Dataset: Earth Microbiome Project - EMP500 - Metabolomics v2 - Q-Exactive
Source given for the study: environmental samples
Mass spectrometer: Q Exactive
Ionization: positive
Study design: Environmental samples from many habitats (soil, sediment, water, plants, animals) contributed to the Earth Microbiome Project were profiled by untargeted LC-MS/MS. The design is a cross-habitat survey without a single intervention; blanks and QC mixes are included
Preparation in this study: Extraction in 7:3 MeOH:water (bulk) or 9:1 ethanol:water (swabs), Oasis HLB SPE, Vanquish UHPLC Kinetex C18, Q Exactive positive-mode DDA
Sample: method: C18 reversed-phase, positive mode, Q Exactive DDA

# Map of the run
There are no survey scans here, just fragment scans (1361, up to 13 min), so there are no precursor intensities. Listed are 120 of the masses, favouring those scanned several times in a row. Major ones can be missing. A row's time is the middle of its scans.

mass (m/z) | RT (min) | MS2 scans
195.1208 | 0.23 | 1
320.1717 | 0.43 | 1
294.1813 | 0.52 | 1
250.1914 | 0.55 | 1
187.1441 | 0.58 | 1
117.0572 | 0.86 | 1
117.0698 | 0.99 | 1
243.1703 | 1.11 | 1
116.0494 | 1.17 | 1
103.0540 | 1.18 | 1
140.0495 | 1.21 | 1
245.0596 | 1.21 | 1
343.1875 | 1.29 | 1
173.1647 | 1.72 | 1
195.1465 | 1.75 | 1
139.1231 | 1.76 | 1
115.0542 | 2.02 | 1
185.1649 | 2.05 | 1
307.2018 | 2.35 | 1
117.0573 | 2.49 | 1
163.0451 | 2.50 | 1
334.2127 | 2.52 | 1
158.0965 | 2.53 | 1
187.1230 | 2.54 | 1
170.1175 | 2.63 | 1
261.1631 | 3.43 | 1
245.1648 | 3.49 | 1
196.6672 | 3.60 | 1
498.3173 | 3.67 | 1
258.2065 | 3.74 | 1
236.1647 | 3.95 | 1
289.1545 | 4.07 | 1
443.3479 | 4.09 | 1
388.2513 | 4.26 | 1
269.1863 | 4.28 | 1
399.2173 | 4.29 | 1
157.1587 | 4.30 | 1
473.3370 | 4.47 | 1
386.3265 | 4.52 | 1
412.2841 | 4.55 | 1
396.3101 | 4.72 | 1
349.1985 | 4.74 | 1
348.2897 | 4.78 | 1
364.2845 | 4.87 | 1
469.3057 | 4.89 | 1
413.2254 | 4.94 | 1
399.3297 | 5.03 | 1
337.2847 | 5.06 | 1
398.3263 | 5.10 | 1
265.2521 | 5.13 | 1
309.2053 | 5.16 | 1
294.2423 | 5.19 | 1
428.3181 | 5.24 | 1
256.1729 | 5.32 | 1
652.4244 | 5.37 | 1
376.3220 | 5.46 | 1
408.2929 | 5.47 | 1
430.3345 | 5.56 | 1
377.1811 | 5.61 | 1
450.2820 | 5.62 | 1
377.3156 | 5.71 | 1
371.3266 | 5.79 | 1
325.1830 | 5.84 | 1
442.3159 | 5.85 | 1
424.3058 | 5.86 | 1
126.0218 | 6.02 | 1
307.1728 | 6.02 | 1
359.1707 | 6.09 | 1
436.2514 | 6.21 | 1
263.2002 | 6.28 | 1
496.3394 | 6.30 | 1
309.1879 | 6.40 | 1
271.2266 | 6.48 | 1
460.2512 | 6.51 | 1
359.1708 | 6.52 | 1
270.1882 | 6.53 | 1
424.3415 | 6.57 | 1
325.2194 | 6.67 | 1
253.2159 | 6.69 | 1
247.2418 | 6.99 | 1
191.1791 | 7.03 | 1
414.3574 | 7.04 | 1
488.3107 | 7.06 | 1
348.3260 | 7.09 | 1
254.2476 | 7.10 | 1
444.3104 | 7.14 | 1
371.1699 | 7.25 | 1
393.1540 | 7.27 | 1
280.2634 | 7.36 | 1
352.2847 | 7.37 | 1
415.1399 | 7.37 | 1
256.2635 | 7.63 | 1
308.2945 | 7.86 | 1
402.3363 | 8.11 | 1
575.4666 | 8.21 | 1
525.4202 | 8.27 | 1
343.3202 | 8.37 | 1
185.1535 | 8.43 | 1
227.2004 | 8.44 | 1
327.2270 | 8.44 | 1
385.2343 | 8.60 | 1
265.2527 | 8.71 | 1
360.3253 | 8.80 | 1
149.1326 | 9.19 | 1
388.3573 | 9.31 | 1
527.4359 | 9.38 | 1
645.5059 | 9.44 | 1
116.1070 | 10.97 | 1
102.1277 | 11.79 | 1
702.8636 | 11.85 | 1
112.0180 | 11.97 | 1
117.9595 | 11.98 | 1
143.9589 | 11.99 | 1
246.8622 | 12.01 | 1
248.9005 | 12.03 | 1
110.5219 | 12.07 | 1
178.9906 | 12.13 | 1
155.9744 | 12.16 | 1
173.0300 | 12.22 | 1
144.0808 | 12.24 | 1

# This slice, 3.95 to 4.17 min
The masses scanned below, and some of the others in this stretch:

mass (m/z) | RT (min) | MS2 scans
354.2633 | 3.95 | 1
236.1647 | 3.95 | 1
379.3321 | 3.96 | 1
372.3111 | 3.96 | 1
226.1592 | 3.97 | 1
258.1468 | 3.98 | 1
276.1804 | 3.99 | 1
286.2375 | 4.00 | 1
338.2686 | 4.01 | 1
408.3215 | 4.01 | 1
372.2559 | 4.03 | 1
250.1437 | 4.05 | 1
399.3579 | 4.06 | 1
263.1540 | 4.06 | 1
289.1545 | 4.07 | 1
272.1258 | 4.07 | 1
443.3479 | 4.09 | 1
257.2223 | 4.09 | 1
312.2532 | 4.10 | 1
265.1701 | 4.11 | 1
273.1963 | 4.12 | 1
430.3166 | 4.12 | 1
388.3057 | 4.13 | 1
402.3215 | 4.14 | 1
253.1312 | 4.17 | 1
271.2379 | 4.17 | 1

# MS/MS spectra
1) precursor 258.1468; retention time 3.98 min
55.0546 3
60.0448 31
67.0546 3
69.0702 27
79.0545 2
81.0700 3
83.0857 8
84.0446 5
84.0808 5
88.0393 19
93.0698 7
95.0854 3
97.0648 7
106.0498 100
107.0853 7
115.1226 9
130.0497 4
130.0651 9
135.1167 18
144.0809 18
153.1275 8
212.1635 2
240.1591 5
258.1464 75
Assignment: Tentative composition C14H21NNaO2+. This ion alone may not settle the call.

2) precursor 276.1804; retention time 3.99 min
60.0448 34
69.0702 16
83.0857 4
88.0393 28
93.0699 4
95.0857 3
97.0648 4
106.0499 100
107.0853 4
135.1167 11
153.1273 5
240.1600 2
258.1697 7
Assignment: Peaks explained: 106.0499 C3H8NO3+, 88.0393 C3H6NO2+, 60.0448 C2H6NO+. Likely formula C13H25NO5 ([M+H]+, ion C13H26NO5+). Class: Carboxylic acids and derivatives.
Chance of each structure for C13H25NO5 [M+H]+: 0.20 3-hydroxydecanoyl serine, CCCCCCCC(O)CC(=O)NC(CO)C(=O)O; 0.80 something else

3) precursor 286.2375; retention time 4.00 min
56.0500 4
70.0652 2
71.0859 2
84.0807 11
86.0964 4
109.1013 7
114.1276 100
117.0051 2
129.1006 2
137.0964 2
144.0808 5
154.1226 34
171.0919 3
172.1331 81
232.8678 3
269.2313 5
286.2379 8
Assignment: Likely formula C16H31NO3 ([M+H]+, ion C16H32NO3+).

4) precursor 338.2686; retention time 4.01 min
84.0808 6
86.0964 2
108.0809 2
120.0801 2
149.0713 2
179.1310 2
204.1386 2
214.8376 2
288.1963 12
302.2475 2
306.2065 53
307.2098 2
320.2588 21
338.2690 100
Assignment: Fragment formulas: 320.2588 C20H34NO2+, 108.0809 C7H10N+, 84.0808 C5H10N+. Composition C20H36NO3+; not identified further.

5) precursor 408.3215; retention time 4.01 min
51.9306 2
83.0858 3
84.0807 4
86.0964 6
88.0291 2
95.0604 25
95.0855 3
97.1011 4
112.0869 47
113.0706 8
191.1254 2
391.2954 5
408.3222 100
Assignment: Likely formula C23H41N3O3 ([M+H]+, ion C23H42N3O3+). Class: Fatty Acyls.
Chance of each structure for C23H41N3O3 [M+H]+: 0.11 O=C(O)CCCCCCCCCCCCCCCCC(=O)NCCc1cnc[nH]1 (in silico); 0.09 CCCCCCCCCCCCCCCCC(=O)NC(Cc1ncc[nH]1)C(=O)O; 0.03 2-(heptadecanoylamino)-3-(1H-imidazol-5-yl)propanoic acid, CCCCCCCCCCCCCCCCC(=O)NC(Cc1cnc[nH]1)C(=O)O (in silico); 0.77 something else

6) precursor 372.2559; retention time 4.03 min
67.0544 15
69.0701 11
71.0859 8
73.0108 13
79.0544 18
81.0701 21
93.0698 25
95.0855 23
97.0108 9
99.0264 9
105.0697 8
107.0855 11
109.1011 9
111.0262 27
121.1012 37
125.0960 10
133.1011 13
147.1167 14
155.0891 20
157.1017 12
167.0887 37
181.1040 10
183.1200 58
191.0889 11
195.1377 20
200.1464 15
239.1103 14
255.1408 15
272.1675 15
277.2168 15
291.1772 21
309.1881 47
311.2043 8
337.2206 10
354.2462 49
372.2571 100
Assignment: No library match. Formula candidates: C20H38NO3S+ 0.90. The first would be C20H37NO3S as [M+H]+. If C20H38NO3S+: peaks explained: 354.2462 C20H36NO2S+, 183.1200 C11H19S+. Precursor loses H2O to 354.2462.

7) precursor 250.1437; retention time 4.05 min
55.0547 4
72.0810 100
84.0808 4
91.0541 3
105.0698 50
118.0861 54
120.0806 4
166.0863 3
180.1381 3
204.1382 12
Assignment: Composition C14H20NO3+; not identified further. Class: Carboxylic acids and derivatives.

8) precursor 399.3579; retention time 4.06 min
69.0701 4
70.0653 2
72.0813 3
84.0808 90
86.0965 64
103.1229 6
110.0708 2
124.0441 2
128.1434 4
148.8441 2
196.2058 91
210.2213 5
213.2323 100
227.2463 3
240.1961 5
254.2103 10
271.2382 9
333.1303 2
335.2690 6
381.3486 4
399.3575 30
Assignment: Tentative composition C23H47N2O3+. A better scan would help confirm this.

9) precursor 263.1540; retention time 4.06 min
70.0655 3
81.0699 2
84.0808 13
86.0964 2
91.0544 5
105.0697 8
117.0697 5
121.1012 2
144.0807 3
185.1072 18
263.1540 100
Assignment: Peaks explained: 185.1072 C12H13N2+, 105.0697 C8H9+, 84.0808 C5H10N+. Composition C18H19N2+; not identified further.

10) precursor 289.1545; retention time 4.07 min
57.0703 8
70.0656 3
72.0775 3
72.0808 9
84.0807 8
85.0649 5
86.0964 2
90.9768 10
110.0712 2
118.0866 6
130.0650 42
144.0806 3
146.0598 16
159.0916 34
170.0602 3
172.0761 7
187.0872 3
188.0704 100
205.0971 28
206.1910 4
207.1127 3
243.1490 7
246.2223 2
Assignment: C16H20N2O3, [M+H]+: Trp-C5:0 or an isomer (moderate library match). CCCCC(=O)NC(Cc1c[nH]c2ccccc12)C(=O)O

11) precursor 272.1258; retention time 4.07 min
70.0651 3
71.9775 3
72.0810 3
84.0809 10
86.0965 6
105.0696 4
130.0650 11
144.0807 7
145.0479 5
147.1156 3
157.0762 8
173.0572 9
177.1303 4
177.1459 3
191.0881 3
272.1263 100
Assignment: Likely formula C14H19NO3 ([M+Na]+, ion C14H19NNaO3+). Class: Carboxylic acids and derivatives. This ion alone may not settle the call.

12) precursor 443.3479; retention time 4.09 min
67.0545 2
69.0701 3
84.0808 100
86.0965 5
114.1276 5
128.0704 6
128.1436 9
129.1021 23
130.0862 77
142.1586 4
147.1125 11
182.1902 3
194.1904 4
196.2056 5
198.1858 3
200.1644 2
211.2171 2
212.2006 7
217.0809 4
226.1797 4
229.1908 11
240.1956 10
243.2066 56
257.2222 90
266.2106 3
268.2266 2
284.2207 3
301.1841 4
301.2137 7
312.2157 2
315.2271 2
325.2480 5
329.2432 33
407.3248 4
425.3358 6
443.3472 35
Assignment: Peaks explained: 257.2222 C14H29N2O2+, 243.2066 C13H27N2O2+, 130.0862 C6H12NO2+, 84.0808 C5H10N+. Likely formula C24H46N2O5 ([M+H]+, ion C24H47N2O5+).

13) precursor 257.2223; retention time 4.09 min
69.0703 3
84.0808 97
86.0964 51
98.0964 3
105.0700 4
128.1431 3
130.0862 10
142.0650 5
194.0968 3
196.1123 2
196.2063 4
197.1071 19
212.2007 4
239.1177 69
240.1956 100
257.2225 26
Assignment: Likely formula C14H28N2O2 ([M+H]+, ion C14H29N2O2+).

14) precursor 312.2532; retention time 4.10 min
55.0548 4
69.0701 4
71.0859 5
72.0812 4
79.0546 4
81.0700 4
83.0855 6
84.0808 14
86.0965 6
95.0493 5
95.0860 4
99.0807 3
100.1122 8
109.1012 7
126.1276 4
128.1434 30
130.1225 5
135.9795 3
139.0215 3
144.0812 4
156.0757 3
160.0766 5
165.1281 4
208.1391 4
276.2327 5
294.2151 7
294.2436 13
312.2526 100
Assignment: Assigned ions: 128.1434 C8H18N+, 84.0808 C5H10N+. Composition C18H34NO3+; not identified further.
Chance of each structure for C18H30O3 [M+NH4]+: 0.20 8-(5-hexylfuran-2-yl)octanoic acid, CCCCCCc1ccc(CCCCCCCC(=O)O)o1; 0.80 something else

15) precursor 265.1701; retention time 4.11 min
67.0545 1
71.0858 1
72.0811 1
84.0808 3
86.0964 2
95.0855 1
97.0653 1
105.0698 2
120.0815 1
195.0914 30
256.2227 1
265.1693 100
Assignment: Composition C18H21N2+; not identified further.
Chance of each structure for C18H20N2 [M+H]+: 0.06 CC(C)CCNc1c2ccccc2nc2ccccc12 (in silico); 0.05 N-pentylacridin-9-amine, CCCCCNc1c2ccccc2nc2ccccc12; 0.89 something else

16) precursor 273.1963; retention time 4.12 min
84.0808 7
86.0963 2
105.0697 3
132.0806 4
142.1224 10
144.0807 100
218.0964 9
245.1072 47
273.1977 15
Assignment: Likely formula C17H24N2O ([M+H]+, ion C17H25N2O+). Class: Indoles and derivatives.
Chance of each structure for C17H24N2O [M+H]+: 0.13 7-[2-(1H-indol-3-yl)ethylamino]heptanal, O=CCCCCCCNCCc1c[nH]c2ccccc12; 0.87 something else

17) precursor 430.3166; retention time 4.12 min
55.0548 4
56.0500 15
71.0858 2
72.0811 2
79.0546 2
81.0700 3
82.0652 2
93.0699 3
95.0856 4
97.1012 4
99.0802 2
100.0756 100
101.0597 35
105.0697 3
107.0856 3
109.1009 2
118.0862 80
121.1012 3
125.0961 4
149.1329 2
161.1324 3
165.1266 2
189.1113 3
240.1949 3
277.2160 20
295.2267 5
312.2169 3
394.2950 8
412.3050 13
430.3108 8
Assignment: Tentative composition C23H44NO6+. A better scan would help confirm this.

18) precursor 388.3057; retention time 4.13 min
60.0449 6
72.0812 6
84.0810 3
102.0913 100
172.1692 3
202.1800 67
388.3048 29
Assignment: Composition C21H42NO5+; not identified further. A better scan would help confirm this.

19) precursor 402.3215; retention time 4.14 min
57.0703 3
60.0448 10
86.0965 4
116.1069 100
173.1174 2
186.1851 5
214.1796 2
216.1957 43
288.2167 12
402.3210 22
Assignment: Assigned product ions: 216.1957 C12H26NO2+, 116.1069 C6H14NO+. Best formula C22H43NO5 as [M+H]+; not identified further.

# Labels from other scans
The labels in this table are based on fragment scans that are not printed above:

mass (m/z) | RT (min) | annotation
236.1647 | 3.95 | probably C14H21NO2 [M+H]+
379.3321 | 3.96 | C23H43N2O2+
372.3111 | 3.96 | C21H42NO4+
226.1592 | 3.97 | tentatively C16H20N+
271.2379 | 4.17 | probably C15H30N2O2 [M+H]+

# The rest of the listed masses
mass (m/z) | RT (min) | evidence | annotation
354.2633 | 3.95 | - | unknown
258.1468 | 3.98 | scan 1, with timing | probably [M+Na]+ of the molecule that gives 236.1647 (C14H21NO2)
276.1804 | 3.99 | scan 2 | probably C13H25NO5 [M+H]+
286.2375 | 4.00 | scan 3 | probably C16H31NO3 [M+H]+
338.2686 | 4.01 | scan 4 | probably C20H36NO3+
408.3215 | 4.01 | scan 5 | probably C23H41N3O3 [M+H]+
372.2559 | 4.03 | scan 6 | unknown
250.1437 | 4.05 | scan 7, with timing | probably [M+H]+ of the molecule that gives 272.1258 (C14H19NO3)
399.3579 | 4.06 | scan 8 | tentatively C23H47N2O3+
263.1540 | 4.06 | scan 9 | C18H19N2+
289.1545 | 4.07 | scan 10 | tentatively Trp-C5:0 or an isomer, C16H20N2O3 [M+H]+
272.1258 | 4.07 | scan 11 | probably C14H19NO3 [M+Na]+
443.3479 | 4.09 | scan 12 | probably C24H46N2O5 [M+H]+
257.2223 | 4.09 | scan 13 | probably C14H28N2O2 [M+H]+
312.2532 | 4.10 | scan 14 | C18H34NO3+
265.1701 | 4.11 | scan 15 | C18H21N2+
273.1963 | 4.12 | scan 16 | probably C17H24N2O [M+H]+
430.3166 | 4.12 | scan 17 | tentatively C23H44NO6+
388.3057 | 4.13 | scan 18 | probably C21H42NO5+
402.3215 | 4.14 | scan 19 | probably C22H43NO5 [M+H]+
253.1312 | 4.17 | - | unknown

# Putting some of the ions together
- At 3.95 min, 2 masses probably come from one molecule, C14H21NO2: 236.1647 [M+H]+ and 258.1468 [M+Na]+.
- At 4.07 min, 2 masses probably come from one molecule, C14H19NO3: 272.1258 [M+Na]+ and 250.1437 [M+H]+.